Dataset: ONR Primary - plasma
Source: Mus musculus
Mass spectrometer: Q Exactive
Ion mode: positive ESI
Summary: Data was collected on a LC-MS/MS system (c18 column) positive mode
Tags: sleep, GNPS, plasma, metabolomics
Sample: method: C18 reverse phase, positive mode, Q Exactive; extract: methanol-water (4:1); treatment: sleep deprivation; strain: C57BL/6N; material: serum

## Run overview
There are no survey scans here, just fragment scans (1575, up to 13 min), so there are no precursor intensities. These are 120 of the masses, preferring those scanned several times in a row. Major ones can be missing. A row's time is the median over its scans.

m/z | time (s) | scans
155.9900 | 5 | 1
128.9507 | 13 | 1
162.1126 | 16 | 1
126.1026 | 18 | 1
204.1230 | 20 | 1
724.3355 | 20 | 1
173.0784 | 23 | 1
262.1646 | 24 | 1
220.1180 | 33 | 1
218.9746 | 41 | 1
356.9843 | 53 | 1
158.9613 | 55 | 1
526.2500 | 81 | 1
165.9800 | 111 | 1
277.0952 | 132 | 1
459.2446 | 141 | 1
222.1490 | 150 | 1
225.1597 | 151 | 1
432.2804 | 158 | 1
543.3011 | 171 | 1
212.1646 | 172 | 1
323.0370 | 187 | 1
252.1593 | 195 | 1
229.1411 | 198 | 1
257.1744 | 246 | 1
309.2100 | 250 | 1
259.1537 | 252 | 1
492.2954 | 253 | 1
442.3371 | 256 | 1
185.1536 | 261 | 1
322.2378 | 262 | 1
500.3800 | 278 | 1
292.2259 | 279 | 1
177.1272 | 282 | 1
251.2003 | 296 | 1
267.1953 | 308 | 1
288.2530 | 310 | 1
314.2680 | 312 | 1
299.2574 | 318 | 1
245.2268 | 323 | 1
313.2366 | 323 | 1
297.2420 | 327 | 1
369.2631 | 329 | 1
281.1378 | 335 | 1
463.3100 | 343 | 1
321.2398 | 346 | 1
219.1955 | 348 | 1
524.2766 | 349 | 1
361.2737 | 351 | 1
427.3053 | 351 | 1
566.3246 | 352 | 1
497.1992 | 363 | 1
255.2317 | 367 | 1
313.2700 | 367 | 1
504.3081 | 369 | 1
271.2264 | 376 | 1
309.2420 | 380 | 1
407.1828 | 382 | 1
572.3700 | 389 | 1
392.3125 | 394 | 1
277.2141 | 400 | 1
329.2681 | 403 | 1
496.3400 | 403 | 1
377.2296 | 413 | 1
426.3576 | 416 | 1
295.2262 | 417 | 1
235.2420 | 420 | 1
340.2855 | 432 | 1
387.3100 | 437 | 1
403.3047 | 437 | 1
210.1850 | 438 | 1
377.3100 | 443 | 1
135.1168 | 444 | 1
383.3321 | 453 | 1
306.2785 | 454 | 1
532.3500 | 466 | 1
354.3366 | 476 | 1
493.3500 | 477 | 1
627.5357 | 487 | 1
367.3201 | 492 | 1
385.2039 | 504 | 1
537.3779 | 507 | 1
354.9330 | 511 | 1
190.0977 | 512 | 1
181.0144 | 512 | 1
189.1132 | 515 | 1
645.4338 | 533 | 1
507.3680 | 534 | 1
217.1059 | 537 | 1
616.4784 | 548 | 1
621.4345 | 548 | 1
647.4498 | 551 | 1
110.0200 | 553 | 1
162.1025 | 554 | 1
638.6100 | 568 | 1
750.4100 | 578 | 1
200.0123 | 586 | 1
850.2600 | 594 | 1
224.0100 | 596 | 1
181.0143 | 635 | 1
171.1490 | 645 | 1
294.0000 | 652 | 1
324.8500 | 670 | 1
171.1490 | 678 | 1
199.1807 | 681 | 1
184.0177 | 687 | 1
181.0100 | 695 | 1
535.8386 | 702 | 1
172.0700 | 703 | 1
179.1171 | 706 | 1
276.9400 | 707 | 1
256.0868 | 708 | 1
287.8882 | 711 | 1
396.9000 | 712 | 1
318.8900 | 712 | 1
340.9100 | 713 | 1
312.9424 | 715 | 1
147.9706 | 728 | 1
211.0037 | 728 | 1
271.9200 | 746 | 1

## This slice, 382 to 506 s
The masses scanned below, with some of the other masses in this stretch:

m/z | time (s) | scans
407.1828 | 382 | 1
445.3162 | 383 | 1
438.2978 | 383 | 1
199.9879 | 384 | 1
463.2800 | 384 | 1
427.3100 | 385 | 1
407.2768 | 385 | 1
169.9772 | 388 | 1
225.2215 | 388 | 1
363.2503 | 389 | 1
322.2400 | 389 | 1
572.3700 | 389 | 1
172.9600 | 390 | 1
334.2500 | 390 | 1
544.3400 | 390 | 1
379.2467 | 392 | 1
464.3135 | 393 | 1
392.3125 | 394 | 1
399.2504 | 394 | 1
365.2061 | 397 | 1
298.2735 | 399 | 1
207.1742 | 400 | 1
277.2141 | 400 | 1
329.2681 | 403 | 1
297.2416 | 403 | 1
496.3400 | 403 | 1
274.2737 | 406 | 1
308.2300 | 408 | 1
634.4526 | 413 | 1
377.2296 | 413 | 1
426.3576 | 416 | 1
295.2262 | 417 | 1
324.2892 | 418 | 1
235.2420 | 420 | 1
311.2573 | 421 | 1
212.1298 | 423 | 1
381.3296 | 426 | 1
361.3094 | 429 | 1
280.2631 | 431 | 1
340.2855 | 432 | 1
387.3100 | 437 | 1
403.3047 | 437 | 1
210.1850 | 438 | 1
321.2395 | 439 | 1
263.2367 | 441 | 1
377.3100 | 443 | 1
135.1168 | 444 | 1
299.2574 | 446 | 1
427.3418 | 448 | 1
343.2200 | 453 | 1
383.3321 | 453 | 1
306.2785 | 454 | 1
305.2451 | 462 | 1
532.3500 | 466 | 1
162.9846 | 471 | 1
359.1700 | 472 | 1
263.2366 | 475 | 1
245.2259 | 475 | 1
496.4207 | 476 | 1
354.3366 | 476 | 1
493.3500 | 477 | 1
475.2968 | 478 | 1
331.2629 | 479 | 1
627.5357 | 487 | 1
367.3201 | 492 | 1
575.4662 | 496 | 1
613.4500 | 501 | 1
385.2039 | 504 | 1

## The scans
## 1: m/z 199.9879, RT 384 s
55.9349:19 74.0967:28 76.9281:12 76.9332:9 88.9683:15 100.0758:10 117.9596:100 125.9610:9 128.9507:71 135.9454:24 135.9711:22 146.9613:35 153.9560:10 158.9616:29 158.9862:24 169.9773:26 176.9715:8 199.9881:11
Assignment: Reads as inorganic or metal-containing ion.

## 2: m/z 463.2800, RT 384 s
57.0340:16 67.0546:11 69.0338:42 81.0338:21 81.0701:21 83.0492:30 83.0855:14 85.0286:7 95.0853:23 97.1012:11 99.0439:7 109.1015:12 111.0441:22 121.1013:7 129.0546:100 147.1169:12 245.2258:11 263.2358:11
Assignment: By mass alone: 147.1169 C11H15+, 129.0546 C6H9O3+, 121.1013 C9H13+, 111.0441 C6H7O2+, 109.1015 C8H13+, 99.0439 C5H7O2+, 97.1012 C7H13+, 95.0853 C7H11+, 85.0286 C4H5O2+, 83.0855 C6H11+, 83.0492 C5H7O+, 81.0701 C6H9+, 81.0338 C5H5O+, 69.0338 C4H5O+, 67.0546 C5H7+, 57.0340 C3H5O+.

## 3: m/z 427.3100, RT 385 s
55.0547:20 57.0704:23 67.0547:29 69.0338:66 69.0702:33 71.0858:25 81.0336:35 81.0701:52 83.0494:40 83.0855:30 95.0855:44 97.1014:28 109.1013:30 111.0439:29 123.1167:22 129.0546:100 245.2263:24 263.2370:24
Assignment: By mass alone: 129.0546 C6H9O3+, 123.1167 C9H15+, 111.0439 C6H7O2+, 109.1013 C8H13+, 97.1014 C7H13+, 95.0855 C7H11+, 83.0855 C6H11+, 83.0494 C5H7O+, 81.0701 C6H9+, 81.0336 C5H5O+, 71.0858 C5H11+, 69.0702 C5H9+, 69.0338 C4H5O+, 67.0547 C5H7+, 57.0704 C4H9+, 55.0547 C4H7+.

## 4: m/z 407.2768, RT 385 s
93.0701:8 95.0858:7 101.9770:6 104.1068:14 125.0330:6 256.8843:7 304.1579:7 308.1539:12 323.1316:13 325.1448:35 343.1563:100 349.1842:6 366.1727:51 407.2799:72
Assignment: By mass alone: 104.1068 C5H14NO+, 95.0858 C7H11+, 93.0701 C7H9+.

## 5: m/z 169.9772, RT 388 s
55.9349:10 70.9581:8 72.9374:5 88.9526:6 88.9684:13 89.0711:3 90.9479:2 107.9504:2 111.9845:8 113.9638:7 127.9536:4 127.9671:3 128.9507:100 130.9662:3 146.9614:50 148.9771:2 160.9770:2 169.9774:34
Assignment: Reads as inorganic or metal-containing ion.

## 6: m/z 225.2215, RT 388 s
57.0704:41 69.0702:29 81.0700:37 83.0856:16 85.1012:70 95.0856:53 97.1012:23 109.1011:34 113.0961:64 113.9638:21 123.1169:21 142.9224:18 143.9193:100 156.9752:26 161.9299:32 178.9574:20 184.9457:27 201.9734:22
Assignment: Composition C15H29O+; not identified further. A better scan would help confirm this.
Fragment ions: 123.1169 C9H15+ | 113.0961 C7H13O+ | 109.1011 C8H13+ | 97.1012 C7H13+ | 95.0856 C7H11+ | 85.1012 C6H13+ | 83.0856 C6H11+ | 81.0700 C6H9+ | 69.0702 C5H9+ | 57.0704 C4H9+

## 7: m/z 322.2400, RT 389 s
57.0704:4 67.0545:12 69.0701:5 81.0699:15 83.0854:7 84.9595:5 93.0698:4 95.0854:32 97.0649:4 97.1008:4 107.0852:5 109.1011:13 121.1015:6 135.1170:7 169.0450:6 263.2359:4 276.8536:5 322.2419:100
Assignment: By mass alone: 121.1015 C9H13+, 109.1011 C8H13+, 107.0852 C8H11+, 97.1008 C7H13+, 97.0649 C6H9O+, 95.0854 C7H11+, 93.0698 C7H9+, 83.0854 C6H11+, 81.0699 C6H9+, 69.0701 C5H9+, 67.0545 C5H7+, 57.0704 C4H9+.

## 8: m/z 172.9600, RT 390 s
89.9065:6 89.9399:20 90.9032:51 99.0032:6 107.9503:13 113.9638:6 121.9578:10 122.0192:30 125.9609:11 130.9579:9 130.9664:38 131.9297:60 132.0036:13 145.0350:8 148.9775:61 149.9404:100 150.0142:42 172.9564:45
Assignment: Reads as inorganic or metal-containing ion.

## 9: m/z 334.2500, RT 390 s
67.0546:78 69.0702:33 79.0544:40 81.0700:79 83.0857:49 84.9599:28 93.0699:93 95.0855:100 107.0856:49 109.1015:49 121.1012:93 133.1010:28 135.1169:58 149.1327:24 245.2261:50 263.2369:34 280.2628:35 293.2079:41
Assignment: By mass alone: 149.1327 C11H17+, 135.1169 C10H15+, 133.1010 C10H13+, 121.1012 C9H13+, 109.1015 C8H13+, 107.0856 C8H11+, 95.0855 C7H11+, 93.0699 C7H9+, 83.0857 C6H11+, 81.0700 C6H9+, 79.0544 C6H7+, 69.0702 C5H9+, 67.0546 C5H7+. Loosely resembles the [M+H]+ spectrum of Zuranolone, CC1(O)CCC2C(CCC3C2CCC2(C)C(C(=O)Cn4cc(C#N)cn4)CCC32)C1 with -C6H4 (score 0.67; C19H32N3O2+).

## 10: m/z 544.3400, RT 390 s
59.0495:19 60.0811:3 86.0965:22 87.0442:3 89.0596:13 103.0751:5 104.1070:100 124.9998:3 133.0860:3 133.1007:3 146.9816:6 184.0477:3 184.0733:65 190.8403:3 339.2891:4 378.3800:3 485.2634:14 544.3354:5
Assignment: Probably LPC 20:4, C28H50NO7P, as [M+H]+.
Fragment ions: 544.3354 C28H51NO7P+ precursor | 184.0733 C5H15NO4P+ | 104.1070 C5H14NO+ | 103.0751 C5H11O2+ | 86.0965 C5H12N+ | 59.0495 C3H7O+

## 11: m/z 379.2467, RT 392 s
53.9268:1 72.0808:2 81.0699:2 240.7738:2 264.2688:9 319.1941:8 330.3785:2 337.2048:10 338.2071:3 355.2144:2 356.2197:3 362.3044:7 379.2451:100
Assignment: By mass alone: 81.0699 C6H9+, 72.0808 C4H10N+.

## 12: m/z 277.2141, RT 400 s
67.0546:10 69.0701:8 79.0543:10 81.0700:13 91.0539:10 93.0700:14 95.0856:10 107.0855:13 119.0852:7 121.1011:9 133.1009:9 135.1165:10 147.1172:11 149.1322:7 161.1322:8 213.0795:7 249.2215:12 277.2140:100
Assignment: Composition C16H30NaO2+; not identified further. Another ion of the same compound would help confirm this.
Fragment ions: 277.2140 C16H30NaO2+ precursor | 149.1322 C11H17+ | 147.1172 C11H15+ | 135.1165 C10H15+ | 133.1009 C10H13+ | 121.1011 C9H13+ | 119.0852 C9H11+ | 107.0855 C8H11+ | 95.0856 C7H11+ | 93.0700 C7H9+ | 91.0539 C7H7+ | 81.0700 C6H9+ | 79.0543 C6H7+ | 69.0701 C5H9+ | 67.0546 C5H7+

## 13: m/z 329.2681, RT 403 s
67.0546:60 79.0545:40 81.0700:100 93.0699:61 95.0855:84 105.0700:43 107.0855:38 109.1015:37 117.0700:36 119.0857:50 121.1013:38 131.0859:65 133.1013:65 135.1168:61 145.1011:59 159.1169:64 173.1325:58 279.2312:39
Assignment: Composition C19H37O4+; not identified further.
Fragment ions: 279.2312 C18H31O2+ | 173.1325 C13H17+ | 159.1169 C12H15+ | 145.1011 C11H13+ | 135.1168 C10H15+ | 133.1013 C10H13+ | 131.0859 C10H11+ | 121.1013 C9H13+ | 119.0857 C9H11+ | 117.0700 C9H9+ | 109.1015 C8H13+ | 107.0855 C8H11+ | 105.0700 C8H9+ | 95.0855 C7H11+ | 93.0699 C7H9+ | 81.0700 C6H9+ | 79.0545 C6H7+ | 67.0546 C5H7+

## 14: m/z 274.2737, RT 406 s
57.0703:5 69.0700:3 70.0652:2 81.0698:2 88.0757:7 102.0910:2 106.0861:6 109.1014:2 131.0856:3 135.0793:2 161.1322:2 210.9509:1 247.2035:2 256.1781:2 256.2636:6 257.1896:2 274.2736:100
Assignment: Composition C16H36NO2+; not identified further. Class: Fatty Acyls.
Fragment ions: 274.2736 C16H36NO2+ precursor | 256.2636 C16H34NO+ | 109.1014 C8H13+ | 81.0698 C6H9+ | 69.0700 C5H9+ | 57.0703 C4H9+

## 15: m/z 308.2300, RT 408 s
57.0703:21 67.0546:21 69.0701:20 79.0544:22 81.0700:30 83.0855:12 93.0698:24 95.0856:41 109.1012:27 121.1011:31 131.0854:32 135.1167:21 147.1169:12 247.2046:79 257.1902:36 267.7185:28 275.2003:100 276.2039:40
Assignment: By mass alone: 109.1012 C8H13+, 95.0856 C7H11+, 93.0698 C7H9+, 83.0855 C6H11+, 81.0700 C6H9+, 79.0544 C6H7+, 69.0701 C5H9+, 67.0546 C5H7+, 57.0703 C4H9+.

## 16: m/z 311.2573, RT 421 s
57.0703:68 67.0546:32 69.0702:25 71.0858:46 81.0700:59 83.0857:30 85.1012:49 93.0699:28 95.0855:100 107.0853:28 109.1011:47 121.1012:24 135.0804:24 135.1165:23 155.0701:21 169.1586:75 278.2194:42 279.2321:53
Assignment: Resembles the [M+H-H2O]+ spectrum of 8-hydroxy-8-(3-octyloxiran-2-yl)octanoic acid (CCCCCCCCC1OC1C(O)CCCCCCC(=O)O, m/z 297.2424); the precursor differs by +CH2. That gives C19H35O3+. Reads as one more CH2 (methylated form or homolog). The link is tentative.
Fragment ions: 279.2321 C18H31O2+ | 169.1586 C11H21O+ | 135.1165 C10H15+ | 121.1012 C9H13+ | 109.1011 C8H13+ | 107.0853 C8H11+ | 95.0855 C7H11+ | 93.0699 C7H9+ | 85.1012 C6H13+ | 83.0857 C6H11+ | 81.0700 C6H9+ | 71.0858 C5H11+ | 69.0702 C5H9+ | 67.0546 C5H7+ | 57.0703 C4H9+

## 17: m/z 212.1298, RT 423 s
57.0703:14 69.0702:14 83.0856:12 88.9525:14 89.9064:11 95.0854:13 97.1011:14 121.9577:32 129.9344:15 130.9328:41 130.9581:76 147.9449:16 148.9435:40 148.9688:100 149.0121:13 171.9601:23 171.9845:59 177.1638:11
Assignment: By mass alone: 97.1011 C7H13+, 95.0854 C7H11+, 83.0856 C6H11+, 69.0702 C5H9+, 57.0703 C4H9+.

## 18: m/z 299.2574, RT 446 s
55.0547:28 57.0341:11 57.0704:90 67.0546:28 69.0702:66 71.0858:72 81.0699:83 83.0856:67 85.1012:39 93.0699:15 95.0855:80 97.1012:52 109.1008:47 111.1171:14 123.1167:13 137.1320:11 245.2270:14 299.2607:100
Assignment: 9,10-Dihydroxystearic acid, C18H36O4, [M+H-H2O]+, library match (level 2). SMILES CCCCCCCCC(O)C(O)CCCCCCCC(=O)O In shorthand, FA 18:0;O2. The spectrum does not place double bonds or branches. (Lipids and lipid-like molecules > Fatty Acyls).
Fragment ions: 299.2607 C18H35O3+ precursor | 245.2270 C18H29+ | 123.1167 C9H15+ | 111.1171 C8H15+ | 109.1008 C8H13+ | 97.1012 C7H13+ | 95.0855 C7H11+ | 85.1012 C6H13+ | 83.0856 C6H11+ | 81.0699 C6H9+ | 71.0858 C5H11+ | 69.0702 C5H9+ | 67.0546 C5H7+ | 57.0704 C4H9+ | 55.0547 C4H7+

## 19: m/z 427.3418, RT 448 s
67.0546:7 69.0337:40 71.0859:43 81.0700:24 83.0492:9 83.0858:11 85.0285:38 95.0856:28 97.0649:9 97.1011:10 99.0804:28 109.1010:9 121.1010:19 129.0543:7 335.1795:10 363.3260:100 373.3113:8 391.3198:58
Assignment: Tentative composition C25H47O5+.
Fragment ions: 391.3198 C25H43O3+ | 373.3113 C25H41O2+ | 363.3260 C24H43O2+ | 129.0543 C6H9O3+ | 121.1010 C9H13+ | 109.1010 C8H13+ | 99.0804 C6H11O+ | 97.1011 C7H13+ | 97.0649 C6H9O+ | 95.0856 C7H11+ | 85.0285 C4H5O2+ | 83.0858 C6H11+ | 83.0492 C5H7O+ | 81.0700 C6H9+ | 71.0859 C5H11+ | 69.0337 C4H5O+ | 67.0546 C5H7+

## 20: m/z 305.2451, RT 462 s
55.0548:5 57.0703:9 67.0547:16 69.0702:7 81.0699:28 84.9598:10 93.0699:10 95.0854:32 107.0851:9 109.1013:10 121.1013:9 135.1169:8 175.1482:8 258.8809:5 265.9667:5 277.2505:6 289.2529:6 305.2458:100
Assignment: C18H34NaO2+; most likely C18H34O2 as [M+Na]+. No structure assigned. Another ion of the same compound would help confirm this.
Fragment ions: 305.2458 C18H34NaO2+ precursor | 277.2505 C17H34NaO+ | 135.1169 C10H15+ | 121.1013 C9H13+ | 109.1013 C8H13+ | 107.0851 C8H11+ | 95.0854 C7H11+ | 93.0699 C7H9+ | 81.0699 C6H9+ | 69.0702 C5H9+ | 67.0547 C5H7+ | 57.0703 C4H9+ | 55.0548 C4H7+

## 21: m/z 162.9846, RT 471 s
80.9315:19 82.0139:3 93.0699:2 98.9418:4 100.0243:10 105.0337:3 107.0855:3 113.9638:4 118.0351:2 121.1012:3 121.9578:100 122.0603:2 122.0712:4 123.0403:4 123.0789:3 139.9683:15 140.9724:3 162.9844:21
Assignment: Reads as inorganic or metal-containing ion.

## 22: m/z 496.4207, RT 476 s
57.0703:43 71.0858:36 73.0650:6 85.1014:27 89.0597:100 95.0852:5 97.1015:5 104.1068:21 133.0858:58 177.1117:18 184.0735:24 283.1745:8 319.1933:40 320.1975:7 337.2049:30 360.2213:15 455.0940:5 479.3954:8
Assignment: Composition C26H58NO7+; not identified further. Class: Organooxygen compounds.
Fragment ions: 479.3954 C26H55O7+ | 283.1745 C12H27O7+ | 97.1015 C7H13+ | 95.0852 C7H11+ | 85.1014 C6H13+ | 73.0650 C4H9O+ | 71.0858 C5H11+ | 57.0703 C4H9+

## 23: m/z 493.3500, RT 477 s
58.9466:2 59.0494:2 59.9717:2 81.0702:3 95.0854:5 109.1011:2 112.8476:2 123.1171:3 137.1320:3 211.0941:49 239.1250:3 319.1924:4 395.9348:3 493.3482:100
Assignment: Composition C27H50NaO6+; not identified further.
Fragment ions: 493.3482 C27H50NaO6+ precursor | 239.1250 C11H20NaO4+ | 211.0941 C9H16NaO4+ | 137.1320 C10H17+ | 123.1171 C9H15+ | 109.1011 C8H13+ | 95.0854 C7H11+ | 81.0702 C6H9+ | 59.0494 C3H7O+

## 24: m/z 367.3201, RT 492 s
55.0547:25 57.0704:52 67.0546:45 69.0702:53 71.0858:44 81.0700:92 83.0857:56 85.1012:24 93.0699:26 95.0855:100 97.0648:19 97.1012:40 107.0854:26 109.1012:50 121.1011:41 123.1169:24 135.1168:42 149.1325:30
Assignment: Level 3: related to FA 22:1, with +CO (+27.9949 Da). Formula C23H42O3, [M+H]+.
Fragment ions: 149.1325 C11H17+ | 135.1168 C10H15+ | 123.1169 C9H15+ | 121.1011 C9H13+ | 109.1012 C8H13+ | 107.0854 C8H11+ | 97.1012 C7H13+ | 97.0648 C6H9O+ | 95.0855 C7H11+ | 93.0699 C7H9+ | 85.1012 C6H13+ | 83.0857 C6H11+ | 81.0700 C6H9+ | 71.0858 C5H11+ | 69.0702 C5H9+ | 67.0546 C5H7+ | 57.0704 C4H9+ | 55.0547 C4H7+

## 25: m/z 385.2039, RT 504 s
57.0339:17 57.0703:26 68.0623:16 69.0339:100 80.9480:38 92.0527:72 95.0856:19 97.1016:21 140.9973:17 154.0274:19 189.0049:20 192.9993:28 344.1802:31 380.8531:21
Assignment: By mass alone: 97.1016 C7H13+, 95.0856 C7H11+, 69.0339 C4H5O+, 57.0703 C4H9+, 57.0339 C3H5O+.

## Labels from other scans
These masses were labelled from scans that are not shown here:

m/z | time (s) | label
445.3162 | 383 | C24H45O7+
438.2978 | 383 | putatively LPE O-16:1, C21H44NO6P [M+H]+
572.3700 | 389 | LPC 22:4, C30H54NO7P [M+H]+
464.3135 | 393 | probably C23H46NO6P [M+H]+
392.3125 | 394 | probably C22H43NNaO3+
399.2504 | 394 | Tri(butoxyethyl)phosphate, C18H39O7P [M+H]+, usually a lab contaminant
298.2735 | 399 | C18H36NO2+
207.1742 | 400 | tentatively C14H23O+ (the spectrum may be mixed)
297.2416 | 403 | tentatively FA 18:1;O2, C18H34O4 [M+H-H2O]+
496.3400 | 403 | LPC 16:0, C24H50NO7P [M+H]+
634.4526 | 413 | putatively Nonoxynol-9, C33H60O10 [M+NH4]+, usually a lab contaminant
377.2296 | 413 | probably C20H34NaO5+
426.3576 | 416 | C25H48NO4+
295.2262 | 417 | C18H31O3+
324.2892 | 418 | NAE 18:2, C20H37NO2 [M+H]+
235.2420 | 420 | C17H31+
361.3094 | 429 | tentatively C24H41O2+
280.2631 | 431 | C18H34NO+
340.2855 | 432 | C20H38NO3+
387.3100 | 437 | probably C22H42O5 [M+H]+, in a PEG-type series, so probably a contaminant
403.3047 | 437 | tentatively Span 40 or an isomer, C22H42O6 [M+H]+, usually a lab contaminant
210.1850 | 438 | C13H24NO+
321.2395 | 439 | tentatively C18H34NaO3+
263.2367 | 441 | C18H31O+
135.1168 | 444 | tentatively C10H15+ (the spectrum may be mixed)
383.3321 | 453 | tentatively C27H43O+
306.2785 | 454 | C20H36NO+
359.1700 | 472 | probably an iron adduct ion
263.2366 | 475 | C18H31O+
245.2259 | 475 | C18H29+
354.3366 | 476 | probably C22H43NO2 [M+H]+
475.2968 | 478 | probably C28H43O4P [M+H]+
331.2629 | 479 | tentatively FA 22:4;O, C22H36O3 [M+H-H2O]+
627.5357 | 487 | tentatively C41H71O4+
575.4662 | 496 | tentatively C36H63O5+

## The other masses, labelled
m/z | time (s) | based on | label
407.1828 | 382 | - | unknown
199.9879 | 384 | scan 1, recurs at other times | probably an inorganic or metal-containing ion (perhaps background, or a peak's tail)
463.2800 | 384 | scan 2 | unknown
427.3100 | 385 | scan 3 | unknown
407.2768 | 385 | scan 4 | unknown
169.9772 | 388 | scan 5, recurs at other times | probably an inorganic or metal-containing ion (perhaps background, or a peak's tail)
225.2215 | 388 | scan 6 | probably C15H29O+
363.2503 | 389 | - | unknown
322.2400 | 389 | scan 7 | unknown
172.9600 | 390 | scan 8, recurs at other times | probably an inorganic or metal-containing ion (perhaps background, or a peak's tail)
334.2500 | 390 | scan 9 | unknown
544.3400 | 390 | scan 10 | likely LPC 20:4, C28H50NO7P [M+H]+
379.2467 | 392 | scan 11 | unknown
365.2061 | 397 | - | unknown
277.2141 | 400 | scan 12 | probably C16H30NaO2+
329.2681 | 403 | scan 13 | C19H37O4+
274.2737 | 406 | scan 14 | C16H36NO2+
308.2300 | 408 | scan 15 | unknown
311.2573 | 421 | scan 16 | C19H35O3+
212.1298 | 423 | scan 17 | unknown
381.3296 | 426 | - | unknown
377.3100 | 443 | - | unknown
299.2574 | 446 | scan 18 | putatively 9,10-Dihydroxystearic acid or an isomer, C18H36O4 [M+H-H2O]+, though it lies in a PEG-type series
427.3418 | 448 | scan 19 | tentatively C25H47O5+
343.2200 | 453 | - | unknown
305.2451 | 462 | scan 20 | probably C18H34O2 [M+Na]+
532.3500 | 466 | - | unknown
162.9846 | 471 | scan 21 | probably an inorganic or metal-containing ion
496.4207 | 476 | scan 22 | C26H58NO7+
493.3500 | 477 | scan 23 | C27H50NaO6+
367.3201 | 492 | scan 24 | probably C23H42O3 [M+H]+
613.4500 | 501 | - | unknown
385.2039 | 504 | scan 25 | unknown